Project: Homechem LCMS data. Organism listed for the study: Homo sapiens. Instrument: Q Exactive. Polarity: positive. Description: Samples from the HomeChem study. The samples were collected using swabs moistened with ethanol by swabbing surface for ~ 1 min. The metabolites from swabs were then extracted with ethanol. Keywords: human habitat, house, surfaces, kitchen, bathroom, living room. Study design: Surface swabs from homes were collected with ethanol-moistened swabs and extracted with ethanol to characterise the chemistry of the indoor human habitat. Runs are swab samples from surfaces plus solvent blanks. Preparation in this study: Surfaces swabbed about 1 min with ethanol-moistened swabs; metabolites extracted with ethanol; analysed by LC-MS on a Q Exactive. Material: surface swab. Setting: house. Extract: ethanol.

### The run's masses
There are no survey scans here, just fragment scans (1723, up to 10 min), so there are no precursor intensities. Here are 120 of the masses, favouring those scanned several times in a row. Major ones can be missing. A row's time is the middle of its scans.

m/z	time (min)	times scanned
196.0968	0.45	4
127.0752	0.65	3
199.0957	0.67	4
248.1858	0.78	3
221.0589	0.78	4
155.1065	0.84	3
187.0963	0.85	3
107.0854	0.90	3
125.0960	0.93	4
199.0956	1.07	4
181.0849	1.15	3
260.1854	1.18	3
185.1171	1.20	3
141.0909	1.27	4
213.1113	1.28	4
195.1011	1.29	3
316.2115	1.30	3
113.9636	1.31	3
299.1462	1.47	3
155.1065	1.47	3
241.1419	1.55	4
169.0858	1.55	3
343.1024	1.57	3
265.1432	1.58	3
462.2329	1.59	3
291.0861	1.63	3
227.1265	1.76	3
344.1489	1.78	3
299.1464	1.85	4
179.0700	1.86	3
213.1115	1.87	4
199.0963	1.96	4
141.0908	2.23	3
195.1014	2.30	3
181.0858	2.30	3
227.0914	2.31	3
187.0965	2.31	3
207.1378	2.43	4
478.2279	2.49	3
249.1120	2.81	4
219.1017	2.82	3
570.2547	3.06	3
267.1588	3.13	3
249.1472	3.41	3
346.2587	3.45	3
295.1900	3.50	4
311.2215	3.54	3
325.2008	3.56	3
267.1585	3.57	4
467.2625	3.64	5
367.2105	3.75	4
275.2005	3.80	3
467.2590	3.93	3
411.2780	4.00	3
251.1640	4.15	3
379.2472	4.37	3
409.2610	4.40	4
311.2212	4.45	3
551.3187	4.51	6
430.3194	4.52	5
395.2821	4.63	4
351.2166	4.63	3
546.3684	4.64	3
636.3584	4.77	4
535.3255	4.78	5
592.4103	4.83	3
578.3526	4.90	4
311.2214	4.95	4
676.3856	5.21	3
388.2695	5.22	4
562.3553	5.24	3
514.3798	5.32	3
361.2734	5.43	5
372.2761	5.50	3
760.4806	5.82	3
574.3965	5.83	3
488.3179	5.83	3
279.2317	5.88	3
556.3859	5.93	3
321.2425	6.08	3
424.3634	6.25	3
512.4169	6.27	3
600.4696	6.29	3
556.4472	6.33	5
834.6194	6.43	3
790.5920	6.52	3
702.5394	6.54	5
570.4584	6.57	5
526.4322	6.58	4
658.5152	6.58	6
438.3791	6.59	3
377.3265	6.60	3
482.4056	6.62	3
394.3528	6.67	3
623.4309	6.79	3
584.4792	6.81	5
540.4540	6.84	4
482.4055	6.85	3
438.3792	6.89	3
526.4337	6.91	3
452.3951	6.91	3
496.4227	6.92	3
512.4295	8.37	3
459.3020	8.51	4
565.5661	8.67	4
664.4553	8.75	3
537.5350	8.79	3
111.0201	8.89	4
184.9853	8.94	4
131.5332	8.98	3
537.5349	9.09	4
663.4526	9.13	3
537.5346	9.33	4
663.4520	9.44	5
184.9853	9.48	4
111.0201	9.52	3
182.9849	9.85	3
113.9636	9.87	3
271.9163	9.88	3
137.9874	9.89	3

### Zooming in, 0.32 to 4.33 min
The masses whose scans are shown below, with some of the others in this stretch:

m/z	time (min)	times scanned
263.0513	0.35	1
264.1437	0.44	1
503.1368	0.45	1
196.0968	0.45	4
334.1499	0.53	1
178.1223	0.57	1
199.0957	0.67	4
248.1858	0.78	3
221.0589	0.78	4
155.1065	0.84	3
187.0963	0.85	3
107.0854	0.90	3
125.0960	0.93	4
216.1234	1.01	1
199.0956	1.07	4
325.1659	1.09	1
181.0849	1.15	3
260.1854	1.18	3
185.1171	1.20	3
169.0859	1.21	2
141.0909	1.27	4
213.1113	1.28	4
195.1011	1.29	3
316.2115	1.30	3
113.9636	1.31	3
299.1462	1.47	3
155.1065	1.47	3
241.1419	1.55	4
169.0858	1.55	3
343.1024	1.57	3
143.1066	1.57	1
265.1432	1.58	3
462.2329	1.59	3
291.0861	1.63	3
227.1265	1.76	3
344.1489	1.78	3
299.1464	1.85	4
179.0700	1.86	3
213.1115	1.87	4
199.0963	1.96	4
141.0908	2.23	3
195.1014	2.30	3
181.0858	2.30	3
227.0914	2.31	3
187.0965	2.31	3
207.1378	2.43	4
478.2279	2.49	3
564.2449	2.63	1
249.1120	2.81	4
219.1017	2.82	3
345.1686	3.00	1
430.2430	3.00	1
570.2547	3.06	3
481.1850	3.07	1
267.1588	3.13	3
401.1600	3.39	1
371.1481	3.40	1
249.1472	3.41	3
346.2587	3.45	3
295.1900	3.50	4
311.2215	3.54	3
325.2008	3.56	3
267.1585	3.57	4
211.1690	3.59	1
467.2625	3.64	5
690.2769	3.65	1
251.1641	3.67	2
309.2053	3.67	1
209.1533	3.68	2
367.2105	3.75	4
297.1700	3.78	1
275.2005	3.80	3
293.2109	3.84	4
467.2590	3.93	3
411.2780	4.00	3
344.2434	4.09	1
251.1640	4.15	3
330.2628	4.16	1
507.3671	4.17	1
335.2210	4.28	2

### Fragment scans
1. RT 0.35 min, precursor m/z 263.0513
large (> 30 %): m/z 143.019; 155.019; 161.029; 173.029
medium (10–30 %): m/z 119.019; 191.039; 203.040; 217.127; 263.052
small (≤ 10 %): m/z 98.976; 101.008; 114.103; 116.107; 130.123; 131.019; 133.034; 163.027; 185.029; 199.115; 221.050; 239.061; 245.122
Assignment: Unassigned.

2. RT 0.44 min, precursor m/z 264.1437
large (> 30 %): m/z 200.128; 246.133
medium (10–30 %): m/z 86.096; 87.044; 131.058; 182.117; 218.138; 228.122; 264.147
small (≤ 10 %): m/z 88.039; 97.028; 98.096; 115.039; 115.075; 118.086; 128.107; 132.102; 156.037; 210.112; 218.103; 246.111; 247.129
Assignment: Likely formula C11H21NO6 ([M+H]+, ion C11H22NO6+). Confidence 0.94.
Ranked candidates for C11H21NO6 [M+H]+: CC(C)CC(NCC(=O)C(O)C(O)CO)C(=O)O: 0.19; CC(C)CC(NCC1(O)OCC(O)C1O)C(=O)O (in silico): 0.06; other: 0.75
Peak formulas, by exact mass: 86.096 = C5H12N+ loss of C6H10O6; 87.044 = C4H7O2+ loss of C7H15NO4; 88.039 = C3H6NO2+ loss of C8H16O4; 97.028 = C5H5O2+; 98.096 = C6H12N+ loss of C5H10O6; 115.039 = C5H7O3+ loss of C6H15NO3; 115.075 = C6H11O2+ loss of C5H11NO4; 118.086 = C5H12NO2+ loss of C6H10O4; 128.107 = C7H14NO+ loss of C4H8O5; 132.102 = C6H14NO2+ loss of C5H8O4; 182.117 = C10H16NO2+; 200.128 = C10H18NO3+ loss of CH2O2 + H2O; 210.112 = C11H16NO3+ loss of 3 H2O; 218.103 = C9H16NO5+ loss of C2H6O; 218.138 = C10H20NO4+ loss of CH2O2; 228.122 = C11H18NO4+ loss of 2 H2O; 246.133 = C11H20NO5+ loss of H2O; 264.147 = C11H22NO6+ precursor

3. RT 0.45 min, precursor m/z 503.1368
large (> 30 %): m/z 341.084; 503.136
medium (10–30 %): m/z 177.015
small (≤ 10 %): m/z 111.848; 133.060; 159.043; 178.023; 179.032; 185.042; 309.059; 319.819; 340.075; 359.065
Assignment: Likely formula C19H28O14 ([M+Na]+, ion C19H28NaO14+). Confidence 0.99. Likely class: Organooxygen compounds.
Ranked candidates for C19H28O14 [M+Na]+: COc1cc(O)cc(OC2OC(CO)C(O)C(O)C2O)c1OC1OC(CO)C(O)C(O)C1O (in silico): 0.11; COc1c(OC2OC(CO)C(O)C(O)C2O)ccc(OC2OC(CO)C(O)C(O)C2O)c1O (in silico): 0.04; COc1cc(OC2OC(CO)C(O)C(O)C2O)cc(O)c1OC1OC(CO)C(O)C(O)C1O (in silico): 0.04; other: 0.81
Peak formulas, by exact mass: 177.015 = C7H6NaO4+; 178.023 = C7H7NaO4+•; 185.042 = C6H10NaO5+; 309.059 = C12H14NaO8+ loss of C7H14O6; 340.075 = C13H17NaO9+•; 341.084 = C13H18NaO9+ loss of C6H10O5; 503.136 = C19H28NaO14+ precursor

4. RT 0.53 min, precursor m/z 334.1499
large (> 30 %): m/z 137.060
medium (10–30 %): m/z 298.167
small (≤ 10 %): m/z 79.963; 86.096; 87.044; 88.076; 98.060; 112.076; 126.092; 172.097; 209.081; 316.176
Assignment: Likely formula C14H20O8 ([M+NH4]+, ion C14H24NO8+). Confidence 0.96.
Peak formulas, by exact mass: 87.044 = C4H7O2+; 137.060 = C8H9O2+ loss of C6H15NO6; 172.097 = C8H14NO3+ loss of C6H10O5; 209.081 = C11H13O4+

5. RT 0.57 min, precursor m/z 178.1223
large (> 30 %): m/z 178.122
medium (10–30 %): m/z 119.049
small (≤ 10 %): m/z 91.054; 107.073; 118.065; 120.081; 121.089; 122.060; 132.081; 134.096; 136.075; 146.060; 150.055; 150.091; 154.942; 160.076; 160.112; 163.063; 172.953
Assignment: The ion is C11H16NO+. This scan alone may not settle the call. Confidence 0.98.
Peak formulas, by exact mass: 91.054 = C7H7+ loss of C4H9NO; 107.073 = C7H9N+•; 118.065 = C8H8N+ loss of C3H8O; 119.049 = C8H7O+ loss of C3H9N; 120.081 = C8H10N+ loss of C3H6O; 122.060 = C7H8NO+ loss of C4H8; 132.081 = C9H10N+ loss of C2H6O; 134.096 = C9H12N+ loss of C2H4O; 136.075 = C8H10NO+ loss of C3H6; 150.091 = C9H12NO+ loss of C2H4; 160.112 = C11H14N+ loss of H2O; 178.122 = C11H16NO+ precursor

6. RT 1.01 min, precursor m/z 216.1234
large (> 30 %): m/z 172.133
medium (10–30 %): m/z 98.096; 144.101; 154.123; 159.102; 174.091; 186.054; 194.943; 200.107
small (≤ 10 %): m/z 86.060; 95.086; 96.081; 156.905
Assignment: Best ion formula, uncertain: C10H18NO4+. Confidence 0.71.
Peak formulas, by exact mass: 86.060 = C4H8NO+ loss of C6H10O3; 95.086 = C7H11+ loss of C3H7NO4; 96.081 = C6H10N+ loss of C4H8O4; 98.096 = C6H12N+ loss of C4H6O4; 144.101 = C7H14NO2+ loss of C3H4O2; 154.123 = C9H16NO+ loss of CH2O3; 159.102 = C8H15O3+ loss of C2H3NO; 172.133 = C9H18NO2+ loss of CO2

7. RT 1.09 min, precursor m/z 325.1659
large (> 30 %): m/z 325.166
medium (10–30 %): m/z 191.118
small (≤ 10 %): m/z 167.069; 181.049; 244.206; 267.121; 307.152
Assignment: Likely formula C18H20N4O2 ([M+H]+, ion C18H21N4O2+). This scan alone may not settle the call. Confidence 0.72.
Ranked candidates for C18H20N4O2 [M+H]+: O=C(c1n[nH]c2c1CCC2)N1CC2CC(C1)c1cccc(=O)n1C2: 0.11; other: 0.89
Peak formulas, by exact mass: 167.069 = C7H9N3O2+•; 191.118 = C11H15N2O+ loss of C7H6N2O; 325.166 = C18H21N4O2+ precursor

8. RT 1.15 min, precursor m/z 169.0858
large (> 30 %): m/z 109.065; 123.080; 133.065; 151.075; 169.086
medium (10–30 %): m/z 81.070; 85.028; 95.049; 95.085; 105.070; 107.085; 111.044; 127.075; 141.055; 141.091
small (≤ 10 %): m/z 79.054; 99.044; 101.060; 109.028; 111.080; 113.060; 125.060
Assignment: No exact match. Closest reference: Terrein, CC=CC1=CC(=O)C(O)C1O ([M+H]+ 155.0703), shifted by +14.0157 (+CH2). That gives C9H12O3 ([M+H]+). The scaffold is a hypothesis.
Peak formulas, by exact mass: 79.054 = C6H7+ loss of C3H6O3; 81.070 = C6H9+ loss of C3H4O3; 95.049 = C6H7O+ loss of C3H6O2; 95.085 = C7H11+ loss of C2H2O3; 105.070 = C8H9+ loss of CH2O2 + H2O; 107.085 = C8H11+ loss of CH2O3; 109.065 = C7H9O+ loss of C2H4O2; 111.044 = C6H7O2+ loss of C3H6O; 125.060 = C7H9O2+ loss of C2H4O; 127.075 = C7H11O2+ loss of C2H2O; 133.065 = C9H9O+ loss of 2 H2O; 141.091 = C8H13O2+ loss of CO; 151.075 = C9H11O2+ loss of H2O; 169.086 = C9H13O3+ precursor

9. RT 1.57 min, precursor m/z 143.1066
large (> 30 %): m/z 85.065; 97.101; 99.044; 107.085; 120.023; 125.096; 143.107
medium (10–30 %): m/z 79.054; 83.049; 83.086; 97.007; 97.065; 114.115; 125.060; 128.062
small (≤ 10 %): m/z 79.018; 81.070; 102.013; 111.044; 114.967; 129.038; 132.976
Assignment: Likely formula C8H14O2 ([M+H]+, ion C8H15O2+). Confidence 0.76.
Peak formulas, by exact mass: 79.054 = C6H7+; 81.070 = C6H9+ loss of C2H6O2; 83.049 = C5H7O+ loss of C3H8O; 83.086 = C6H11+ loss of C2H4O2; 85.065 = C5H9O+ loss of C3H6O; 97.065 = C6H9O+ loss of C2H6O; 97.101 = C7H13+ loss of CH2O2; 99.044 = C5H7O2+ loss of C3H8; 107.085 = C8H11+ loss of 2 H2O; 143.107 = C8H15O2+ precursor

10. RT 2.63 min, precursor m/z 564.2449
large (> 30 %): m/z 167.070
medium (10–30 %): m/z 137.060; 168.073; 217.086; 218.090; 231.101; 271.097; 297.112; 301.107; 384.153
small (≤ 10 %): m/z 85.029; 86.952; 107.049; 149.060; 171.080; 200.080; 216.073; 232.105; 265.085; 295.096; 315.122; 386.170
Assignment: Fragments with one fitting formula: 137.060 C8H9O2+, 107.049 C7H7O+, 85.029 C4H5O2+.

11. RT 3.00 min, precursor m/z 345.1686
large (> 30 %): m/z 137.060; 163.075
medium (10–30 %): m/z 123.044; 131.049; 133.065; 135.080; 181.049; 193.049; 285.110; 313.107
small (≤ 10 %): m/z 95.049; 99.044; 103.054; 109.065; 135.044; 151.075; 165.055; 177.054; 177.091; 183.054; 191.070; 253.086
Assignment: Likely formula C20H24O5 ([M+H]+, ion C20H25O5+). Confidence 0.95.
Ranked candidates for C20H26O6 [M+H-H2O]+: Secoisolariciresinol, COc1cc(CC(CO)C(CO)Cc2ccc(O)c(OC)c2)ccc1O: 0.12; other: 0.88
Peak formulas, by exact mass: 95.049 = C6H7O+; 99.044 = C5H7O2+; 103.054 = C8H7+; 109.065 = C7H9O+; 123.044 = C7H7O2+; 131.049 = C9H7O+; 133.065 = C9H9O+; 135.044 = C8H7O2+; 137.060 = C8H9O2+; 151.075 = C9H11O2+ loss of C11H14O3; 163.075 = C10H11O2+ loss of C10H14O3; 165.055 = C9H9O3+ loss of C11H16O2; 177.054 = C10H9O3+ loss of C10H16O2; 177.091 = C11H13O2+ loss of C9H12O3; 181.049 = C9H9O4+ loss of C11H16O; 191.070 = C11H11O3+ loss of C9H14O2; 193.049 = C10H9O4+ loss of C10H16O

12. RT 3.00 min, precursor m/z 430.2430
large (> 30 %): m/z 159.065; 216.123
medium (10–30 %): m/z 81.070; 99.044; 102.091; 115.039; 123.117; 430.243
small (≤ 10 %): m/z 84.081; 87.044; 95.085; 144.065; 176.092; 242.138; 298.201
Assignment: The ion is C21H36NO8+. Confidence 0.99. Likely class: Carboxylic acids and derivatives.
Peak formulas, by exact mass: 81.070 = C6H9+; 84.081 = C5H10N+; 99.044 = C5H7O2+; 102.091 = C5H12NO+; 115.039 = C5H7O3+; 123.117 = C9H15+; 159.065 = C7H11O4+; 216.123 = C10H18NO4+; 242.138 = C12H20NO4+ loss of C9H16O4; 430.243 = C21H36NO8+ precursor

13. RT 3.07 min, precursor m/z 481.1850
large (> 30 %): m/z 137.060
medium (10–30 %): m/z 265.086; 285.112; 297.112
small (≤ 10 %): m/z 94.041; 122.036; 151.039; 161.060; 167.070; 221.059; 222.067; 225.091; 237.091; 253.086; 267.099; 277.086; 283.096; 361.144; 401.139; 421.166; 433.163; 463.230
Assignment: Best ion formula, uncertain: C27H29O8+. Confidence 0.86.
Peak formulas, by exact mass: 137.060 = C8H9O2+; 265.086 = C17H13O3+; 285.112 = C17H17O4+ loss of C10H12O4; 297.112 = C18H17O4+ loss of C9H12O4

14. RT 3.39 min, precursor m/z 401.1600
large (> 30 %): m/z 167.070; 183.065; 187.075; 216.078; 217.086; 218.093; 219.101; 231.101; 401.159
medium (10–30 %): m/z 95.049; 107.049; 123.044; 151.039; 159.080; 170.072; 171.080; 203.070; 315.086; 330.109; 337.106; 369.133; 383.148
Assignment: The ion is C22H25O7+. Confidence 1.00.
Ranked candidates for C22H26O8 [M+H-H2O]+: COc1cc2c(c(OC)c1O)C1c3c(cc(OC)c(O)c3OC)OCC(C2)C1CO: 0.07; syringaresinol, COc1cc(C2OCC3C(c4cc(OC)c(O)c(OC)c4)OCC23)cc(OC)c1O: 0.05; other: 0.88
Peak formulas, by exact mass: 95.049 = C6H7O+; 107.049 = C7H7O+; 123.044 = C7H7O2+; 151.039 = C8H7O3+; 159.080 = C11H11O+; 167.070 = C9H11O3+; 170.072 = C12H10O+•; 171.080 = C12H11O+; 183.065 = C9H11O4+; 187.075 = C12H11O2+; 203.070 = C12H11O3+ loss of C10H14O4; 216.078 = C13H12O3+•; 217.086 = C13H13O3+ loss of C9H12O4; 218.093 = C13H14O3+•; 219.101 = C13H15O3+ loss of C9H10O4; 231.101 = C14H15O3+ loss of C8H10O4; 315.086 = C17H15O6+ loss of C5H10O; 330.109 = C18H18O6+•; 337.106 = C20H17O5+; 369.133 = C21H21O6+ loss of CH4O; 383.148 = C22H23O6+ loss of H2O; 401.159 = C22H25O7+ precursor

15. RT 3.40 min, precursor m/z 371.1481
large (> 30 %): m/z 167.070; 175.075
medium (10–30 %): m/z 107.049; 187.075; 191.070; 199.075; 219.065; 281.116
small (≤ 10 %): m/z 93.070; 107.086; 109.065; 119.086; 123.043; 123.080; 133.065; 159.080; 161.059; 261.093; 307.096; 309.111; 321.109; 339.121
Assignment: Best ion formula, uncertain: C21H23O6+. Confidence 0.81.
Peak formulas, by exact mass: 93.070 = C7H9+; 107.049 = C7H7O+; 107.086 = C8H11+; 109.065 = C7H9O+; 119.086 = C9H11+; 123.043 = C7H7O2+; 133.065 = C9H9O+; 159.080 = C11H11O+; 161.059 = C10H9O2+; 167.070 = C9H11O3+; 175.075 = C11H11O2+ loss of C10H12O4; 187.075 = C12H11O2+ loss of C9H12O4; 191.070 = C11H11O3+ loss of C10H12O3; 199.075 = C13H11O2+ loss of C8H12O4; 219.065 = C12H11O4+ loss of C9H12O2; 281.116 = C18H17O3+ loss of C3H6O3; 307.096 = C19H15O4+; 309.111 = C19H17O4+ loss of C2H6O2; 339.121 = C20H19O5+ loss of CH4O

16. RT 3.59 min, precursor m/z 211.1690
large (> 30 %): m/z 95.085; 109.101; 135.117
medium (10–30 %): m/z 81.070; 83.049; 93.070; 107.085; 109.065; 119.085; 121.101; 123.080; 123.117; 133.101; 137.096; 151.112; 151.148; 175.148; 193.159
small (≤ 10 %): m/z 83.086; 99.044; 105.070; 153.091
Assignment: The ion is C13H23O2+. Confidence 1.00.
Peak formulas, by exact mass: 81.070 = C6H9+ loss of C7H14O2; 83.049 = C5H7O+ loss of C8H16O; 83.086 = C6H11+ loss of C7H12O2; 93.070 = C7H9+ loss of C6H14O2; 95.085 = C7H11+ loss of C6H12O2; 99.044 = C5H7O2+ loss of C8H16; 105.070 = C8H9+; 107.085 = C8H11+ loss of C5H12O2; 109.065 = C7H9O+ loss of C6H14O; 109.101 = C8H13+ loss of C5H10O2; 123.117 = C9H15+ loss of C4H8O2; 133.101 = C10H13+; 135.117 = C10H15+ loss of C3H8O2; 137.096 = C9H13O+ loss of C4H10O; 151.112 = C10H15O+ loss of C3H8O; 151.148 = C11H19+ loss of C2H4O2; 153.091 = C9H13O2+ loss of C4H10; 175.148 = C13H19+ loss of 2 H2O; 193.159 = C13H21O+ loss of H2O

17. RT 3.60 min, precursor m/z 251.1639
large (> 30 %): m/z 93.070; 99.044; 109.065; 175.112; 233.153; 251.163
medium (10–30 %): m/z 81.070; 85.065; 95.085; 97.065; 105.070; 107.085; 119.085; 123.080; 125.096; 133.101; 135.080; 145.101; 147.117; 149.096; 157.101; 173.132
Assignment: Likely formula C15H22O3 ([M+H]+, ion C15H23O3+). Confidence 0.79.
Peak formulas, by exact mass: 81.070 = C6H9+ loss of C9H14O3; 85.065 = C5H9O+ loss of C10H14O2; 93.070 = C7H9+ loss of C8H14O3; 95.085 = C7H11+ loss of C8H12O3; 97.065 = C6H9O+ loss of C9H14O2; 99.044 = C5H7O2+ loss of C10H16O; 105.070 = C8H9+ loss of C7H14O3; 107.085 = C8H11+ loss of C7H12O3; 109.065 = C7H9O+ loss of C8H14O2; 119.085 = C9H11+ loss of C6H12O3; 133.101 = C10H13+ loss of C5H10O3; 145.101 = C11H13+ loss of C4H10O3; 147.117 = C11H15+ loss of C4H8O3; 149.096 = C10H13O+ loss of C5H10O2; 157.101 = C12H13+; 173.132 = C13H17+ loss of C2H6O3; 175.112 = C12H15O+ loss of C3H8O2; 233.153 = C15H21O2+ loss of H2O; 251.163 = C15H23O3+ precursor

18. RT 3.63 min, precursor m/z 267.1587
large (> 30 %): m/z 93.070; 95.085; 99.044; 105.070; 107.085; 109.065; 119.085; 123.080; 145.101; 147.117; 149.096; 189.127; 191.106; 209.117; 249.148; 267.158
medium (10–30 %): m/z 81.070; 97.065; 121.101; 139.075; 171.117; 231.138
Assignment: The ion is C15H23O4+. Confidence 1.00.
Peak formulas, by exact mass: 81.070 = C6H9+ loss of C9H14O4; 93.070 = C7H9+ loss of C8H14O4; 95.085 = C7H11+ loss of C8H12O4; 97.065 = C6H9O+ loss of C9H14O3; 99.044 = C5H7O2+ loss of C10H16O2; 105.070 = C8H9+ loss of C7H14O4; 107.085 = C8H11+ loss of C7H12O4; 109.065 = C7H9O+ loss of C8H14O3; 119.085 = C9H11+ loss of C6H12O4; 139.075 = C8H11O2+ loss of C7H12O2; 145.101 = C11H13+ loss of C4H10O4; 147.117 = C11H15+ loss of C4H8O4; 149.096 = C10H13O+ loss of C5H10O3; 171.117 = C13H15+; 189.127 = C13H17O+ loss of C2H6O3; 191.106 = C12H15O2+ loss of C3H8O2; 209.117 = C12H17O3+ loss of C3H6O; 231.138 = C15H19O2+ loss of 2 H2O; 249.148 = C15H21O3+ loss of H2O; 267.158 = C15H23O4+ precursor

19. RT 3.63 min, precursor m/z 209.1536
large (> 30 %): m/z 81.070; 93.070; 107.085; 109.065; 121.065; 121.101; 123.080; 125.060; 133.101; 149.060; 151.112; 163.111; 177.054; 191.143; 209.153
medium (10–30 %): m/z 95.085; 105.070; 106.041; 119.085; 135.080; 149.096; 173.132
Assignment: The ion is C13H21O2+. Confidence 1.00.
Peak formulas, by exact mass: 81.070 = C6H9+ loss of C7H12O2; 93.070 = C7H9+ loss of C6H12O2; 95.085 = C7H11+ loss of C6H10O2; 105.070 = C8H9+ loss of C5H12O2; 106.041 = C7H6O+•; 107.085 = C8H11+ loss of C5H10O2; 109.065 = C7H9O+ loss of C6H12O; 119.085 = C9H11+ loss of C4H10O2; 121.065 = C8H9O+ loss of C5H12O; 125.060 = C7H9O2+ loss of C6H12; 133.101 = C10H13+ loss of C3H8O2; 149.096 = C10H13O+ loss of C3H8O; 151.112 = C10H15O+ loss of C3H6O; 163.111 = C11H15O+ loss of C2H6O; 173.132 = C13H17+ loss of 2 H2O; 191.143 = C13H19O+ loss of H2O; 209.153 = C13H21O2+ precursor

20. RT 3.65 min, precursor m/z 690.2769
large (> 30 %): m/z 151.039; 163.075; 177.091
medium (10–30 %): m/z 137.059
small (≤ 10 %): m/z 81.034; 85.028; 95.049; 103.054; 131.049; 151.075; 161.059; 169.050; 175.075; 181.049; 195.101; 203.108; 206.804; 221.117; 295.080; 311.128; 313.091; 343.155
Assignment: Likely formula C34H40O14 ([M+NH4]+, ion C34H44NO14+). Confidence 0.99.
Ranked candidates for C34H40O14 [M+NH4]+: COc1cc(CC(CO)c2cc(C=CCO)cc(OC)c2OC2OC(COC(=O)c3ccc(O)c(OC)c3)C(O)C(O)C2O)ccc1O: 0.05; COc1cc(OC2OC(COC(=O)c3ccc(O)c(OC)c3)C(O)C(O)C2O)cc(C2Oc3c(OC)cc(CCCO)cc3C2CO)c1: 0.05; COc1cc(C(=O)OCC2OC(OCC3c4cc(CCCO)cc(OC)c4OC3c3ccc(O)c(OC)c3)C(O)C(O)C2O)ccc1O (in silico): 0.04; other: 0.86
Peak formulas, by exact mass: 131.049 = C9H7O+; 137.059 = C8H9O2+; 151.039 = C8H7O3+; 163.075 = C10H11O2+; 169.050 = C8H9O4+; 177.091 = C11H13O2+; 221.117 = C13H17O3+

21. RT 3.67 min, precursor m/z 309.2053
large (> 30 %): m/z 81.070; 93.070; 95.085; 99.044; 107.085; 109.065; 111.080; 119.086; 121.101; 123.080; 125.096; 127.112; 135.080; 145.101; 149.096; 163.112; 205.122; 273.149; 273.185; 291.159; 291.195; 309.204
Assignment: The ion is C18H29O4+. Confidence 0.98.
Peak formulas, by exact mass: 81.070 = C6H9+; 93.070 = C7H9+; 95.085 = C7H11+; 99.044 = C5H7O2+; 107.085 = C8H11+; 109.065 = C7H9O+; 111.080 = C7H11O+ loss of C11H18O3; 119.086 = C9H11+ loss of C9H18O4; 127.112 = C8H15O+ loss of C10H14O3; 145.101 = C11H13+ loss of C7H16O4; 149.096 = C10H13O+ loss of C8H16O3; 163.112 = C11H15O+ loss of C7H14O3; 205.122 = C13H17O2+ loss of C5H12O2; 273.185 = C18H25O2+ loss of 2 H2O; 291.195 = C18H27O3+ loss of H2O; 309.204 = C18H29O4+ precursor

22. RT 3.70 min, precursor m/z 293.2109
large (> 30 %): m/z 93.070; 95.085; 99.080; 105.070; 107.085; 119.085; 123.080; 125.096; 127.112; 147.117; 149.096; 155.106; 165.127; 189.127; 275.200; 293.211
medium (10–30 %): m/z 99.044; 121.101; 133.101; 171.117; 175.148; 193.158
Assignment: The ion is C18H29O3+. Confidence 1.00.
Peak formulas, by exact mass: 93.070 = C7H9+; 95.085 = C7H11+ loss of C11H18O3; 99.044 = C5H7O2+ loss of C13H22O; 99.080 = C6H11O+ loss of C12H18O2; 105.070 = C8H9+ loss of C10H20O3; 107.085 = C8H11+ loss of C10H18O3; 119.085 = C9H11+ loss of C9H18O3; 127.112 = C8H15O+ loss of C10H14O2; 133.101 = C10H13+ loss of C8H16O3; 147.117 = C11H15+ loss of C7H14O3; 149.096 = C10H13O+ loss of C8H16O2; 155.106 = C9H15O2+ loss of C9H14O; 165.127 = C11H17O+ loss of C7H12O2; 175.148 = C13H19+ loss of C5H10O3; 189.127 = C13H17O+ loss of C5H12O2; 193.158 = C13H21O+ loss of C5H8O2; 275.200 = C18H27O2+ loss of H2O; 293.211 = C18H29O3+ precursor

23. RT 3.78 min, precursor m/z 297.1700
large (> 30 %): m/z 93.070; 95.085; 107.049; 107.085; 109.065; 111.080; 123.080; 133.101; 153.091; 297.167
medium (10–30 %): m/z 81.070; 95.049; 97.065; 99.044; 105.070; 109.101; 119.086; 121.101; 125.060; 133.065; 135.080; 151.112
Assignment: The ion is C16H25O5+. Confidence 0.99.
Peak formulas, by exact mass: 81.070 = C6H9+; 93.070 = C7H9+; 95.049 = C6H7O+; 95.085 = C7H11+; 97.065 = C6H9O+; 99.044 = C5H7O2+ loss of C11H18O3; 105.070 = C8H9+ loss of C8H16O5; 107.049 = C7H7O+ loss of C9H18O4; 107.085 = C8H11+ loss of C8H14O5; 109.065 = C7H9O+ loss of C9H16O4; 109.101 = C8H13+ loss of C8H12O5; 111.080 = C7H11O+ loss of C9H14O4; 119.086 = C9H11+ loss of C7H14O5; 125.060 = C7H9O2+ loss of C9H16O3; 133.065 = C9H9O+ loss of C7H16O4; 133.101 = C10H13+ loss of C6H12O5; 151.112 = C10H15O+ loss of C6H10O4; 153.091 = C9H13O2+ loss of C7H12O3; 297.167 = C16H25O5+ precursor

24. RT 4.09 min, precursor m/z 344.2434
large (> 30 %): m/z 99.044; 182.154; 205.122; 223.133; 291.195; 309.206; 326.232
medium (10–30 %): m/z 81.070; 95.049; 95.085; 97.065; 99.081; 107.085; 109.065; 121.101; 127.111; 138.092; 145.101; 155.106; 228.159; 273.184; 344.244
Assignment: Best ion formula, uncertain: C18H34NO5+. Confidence 0.56.
Peak formulas, by exact mass: 81.070 = C6H9+; 95.049 = C6H7O+; 95.085 = C7H11+; 97.065 = C6H9O+; 99.044 = C5H7O2+; 99.081 = C6H11O+; 107.085 = C8H11+; 109.065 = C7H9O+; 127.111 = C8H15O+; 145.101 = C11H13+; 155.106 = C9H15O2+ loss of C9H19NO3; 182.154 = C11H20NO+ loss of C7H14O4; 228.159 = C12H22NO3+ loss of C6H12O2; 273.184 = C18H25O2+; 291.195 = C18H27O3+ loss of 2 H2O + NH3; 309.206 = C18H29O4+ loss of H2O + NH3; 326.232 = C18H32NO4+ loss of H2O; 344.244 = C18H34NO5+ precursor

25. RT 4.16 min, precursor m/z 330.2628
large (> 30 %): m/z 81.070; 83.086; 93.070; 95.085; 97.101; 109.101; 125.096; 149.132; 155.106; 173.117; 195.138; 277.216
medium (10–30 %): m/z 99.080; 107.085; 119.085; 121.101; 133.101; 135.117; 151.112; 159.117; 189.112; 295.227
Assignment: Likely formula C18H32O4 ([M+NH4]+, ion C18H36NO4+). Confidence 0.78.
Peak formulas, by exact mass: 81.070 = C6H9+; 83.086 = C6H11+; 93.070 = C7H9+; 95.085 = C7H11+; 97.101 = C7H13+; 99.080 = C6H11O+; 107.085 = C8H11+; 109.101 = C8H13+; 119.085 = C9H11+; 133.101 = C10H13+; 135.117 = C10H15+; 149.132 = C11H17+; 151.112 = C10H15O+; 155.106 = C9H15O2+ loss of C9H21NO2; 159.117 = C12H15+; 173.117 = C9H17O3+ loss of C9H19NO; 189.112 = C9H17O4+ loss of C9H19N; 277.216 = C18H29O2+ loss of 2 H2O + NH3; 295.227 = C18H31O3+ loss of H2O + NH3

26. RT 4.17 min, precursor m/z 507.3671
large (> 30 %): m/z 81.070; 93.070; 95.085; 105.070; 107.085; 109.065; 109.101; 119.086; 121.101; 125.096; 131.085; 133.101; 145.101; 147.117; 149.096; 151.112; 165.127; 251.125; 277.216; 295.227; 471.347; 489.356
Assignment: The ion is C30H51O6+. Confidence 0.99.
Peak formulas, by exact mass: 81.070 = C6H9+; 93.070 = C7H9+; 95.085 = C7H11+; 105.070 = C8H9+; 107.085 = C8H11+; 109.065 = C7H9O+; 109.101 = C8H13+; 119.086 = C9H11+; 131.085 = C10H11+; 133.101 = C10H13+; 145.101 = C11H13+; 147.117 = C11H15+; 149.096 = C10H13O+; 151.112 = C10H15O+; 165.127 = C11H17O+; 277.216 = C18H29O2+; 295.227 = C18H31O3+; 471.347 = C30H47O4+ loss of 2 H2O; 489.356 = C30H49O5+ loss of H2O

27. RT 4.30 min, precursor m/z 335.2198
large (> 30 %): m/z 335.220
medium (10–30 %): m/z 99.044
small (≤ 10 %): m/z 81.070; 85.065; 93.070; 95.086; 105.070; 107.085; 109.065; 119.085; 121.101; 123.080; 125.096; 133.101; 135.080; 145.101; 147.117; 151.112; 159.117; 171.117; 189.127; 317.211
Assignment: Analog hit: Corticosterone | CC12CCC(=O)C=C1CCC1C2C(O)CC2(C)C(C(=O)CO)CCC12 | [M+H]+ | delta -12.0000 | -C. Likely C20H30O4, observed as [M+H]+. The formula is firmer than the structure.
Peak formulas, by exact mass: 81.070 = C6H9+; 85.065 = C5H9O+; 93.070 = C7H9+; 95.086 = C7H11+; 105.070 = C8H9+; 107.085 = C8H11+; 109.065 = C7H9O+; 119.085 = C9H11+; 133.101 = C10H13+; 145.101 = C11H13+ loss of C9H18O4; 147.117 = C11H15+ loss of C9H16O4; 151.112 = C10H15O+ loss of C10H16O3; 159.117 = C12H15+ loss of C8H16O4; 171.117 = C13H15+ loss of C7H16O4; 189.127 = C13H17O+ loss of C7H14O3; 335.220 = C20H31O4+ precursor

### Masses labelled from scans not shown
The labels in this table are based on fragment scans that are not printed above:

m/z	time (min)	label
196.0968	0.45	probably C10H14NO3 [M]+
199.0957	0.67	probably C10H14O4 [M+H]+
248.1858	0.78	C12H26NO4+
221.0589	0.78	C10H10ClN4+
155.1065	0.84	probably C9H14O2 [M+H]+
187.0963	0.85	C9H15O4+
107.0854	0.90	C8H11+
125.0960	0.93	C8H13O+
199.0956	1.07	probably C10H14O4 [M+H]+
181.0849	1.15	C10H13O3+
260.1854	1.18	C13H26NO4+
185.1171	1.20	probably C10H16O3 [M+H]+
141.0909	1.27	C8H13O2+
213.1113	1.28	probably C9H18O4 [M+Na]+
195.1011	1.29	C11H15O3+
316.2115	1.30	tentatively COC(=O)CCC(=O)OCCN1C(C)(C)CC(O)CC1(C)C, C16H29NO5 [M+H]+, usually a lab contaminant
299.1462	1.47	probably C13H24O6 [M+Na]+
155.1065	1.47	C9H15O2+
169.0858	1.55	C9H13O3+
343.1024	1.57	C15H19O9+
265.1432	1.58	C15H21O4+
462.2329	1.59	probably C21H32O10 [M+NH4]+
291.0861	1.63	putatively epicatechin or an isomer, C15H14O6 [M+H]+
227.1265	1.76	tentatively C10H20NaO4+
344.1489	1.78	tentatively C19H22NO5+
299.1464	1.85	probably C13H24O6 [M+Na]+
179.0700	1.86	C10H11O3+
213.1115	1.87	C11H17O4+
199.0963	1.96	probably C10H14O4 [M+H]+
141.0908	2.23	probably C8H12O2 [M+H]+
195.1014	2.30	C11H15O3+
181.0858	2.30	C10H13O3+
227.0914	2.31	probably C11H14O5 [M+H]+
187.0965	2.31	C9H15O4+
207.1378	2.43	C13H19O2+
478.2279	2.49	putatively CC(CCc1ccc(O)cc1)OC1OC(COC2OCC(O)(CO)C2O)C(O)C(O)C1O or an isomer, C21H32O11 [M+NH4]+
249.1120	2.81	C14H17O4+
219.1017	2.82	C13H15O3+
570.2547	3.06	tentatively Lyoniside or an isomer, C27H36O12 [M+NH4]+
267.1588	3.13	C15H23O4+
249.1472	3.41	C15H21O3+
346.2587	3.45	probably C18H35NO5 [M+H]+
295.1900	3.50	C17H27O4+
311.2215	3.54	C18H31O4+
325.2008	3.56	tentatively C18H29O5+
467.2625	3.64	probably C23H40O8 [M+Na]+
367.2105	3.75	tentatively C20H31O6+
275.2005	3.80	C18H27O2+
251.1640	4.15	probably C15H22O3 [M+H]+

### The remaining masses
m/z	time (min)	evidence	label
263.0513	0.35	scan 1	unknown
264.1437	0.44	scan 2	probably C11H21NO6 [M+H]+
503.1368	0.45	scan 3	probably C19H28O14 [M+Na]+
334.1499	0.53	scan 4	probably C14H20O8 [M+NH4]+
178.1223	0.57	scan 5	probably C11H16NO+
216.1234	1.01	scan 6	tentatively C10H18NO4+
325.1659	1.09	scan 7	probably C18H20N4O2 [M+H]+
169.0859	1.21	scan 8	probably C9H12O3 [M+H]+
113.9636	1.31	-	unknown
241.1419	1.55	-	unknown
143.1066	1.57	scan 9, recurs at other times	probably C8H14O2 [M+H]+ (perhaps background, or a peak's tail)
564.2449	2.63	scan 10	unknown
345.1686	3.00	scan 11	probably C20H24O5 [M+H]+
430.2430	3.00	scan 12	C21H36NO8+
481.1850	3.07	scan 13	tentatively C27H29O8+
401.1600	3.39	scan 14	C22H25O7+
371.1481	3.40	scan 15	tentatively C21H23O6+
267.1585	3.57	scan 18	C15H23O4+
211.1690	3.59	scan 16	C13H23O2+
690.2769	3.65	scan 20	probably C34H40O14 [M+NH4]+
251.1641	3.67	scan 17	probably C15H22O3 [M+H]+
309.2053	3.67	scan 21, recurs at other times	C18H29O4+ (perhaps background, or a peak's tail)
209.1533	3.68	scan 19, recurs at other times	C13H21O2+ (perhaps background, or a peak's tail)
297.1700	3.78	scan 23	C16H25O5+
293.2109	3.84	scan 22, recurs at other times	C18H29O3+ (perhaps background, or a peak's tail)
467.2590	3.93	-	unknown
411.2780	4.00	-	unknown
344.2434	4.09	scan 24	tentatively C18H34NO5+
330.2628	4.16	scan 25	probably C18H32O4 [M+NH4]+
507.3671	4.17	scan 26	C30H51O6+
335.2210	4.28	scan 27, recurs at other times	probably C20H30O4 [M+H]+ (perhaps background, or a peak's tail)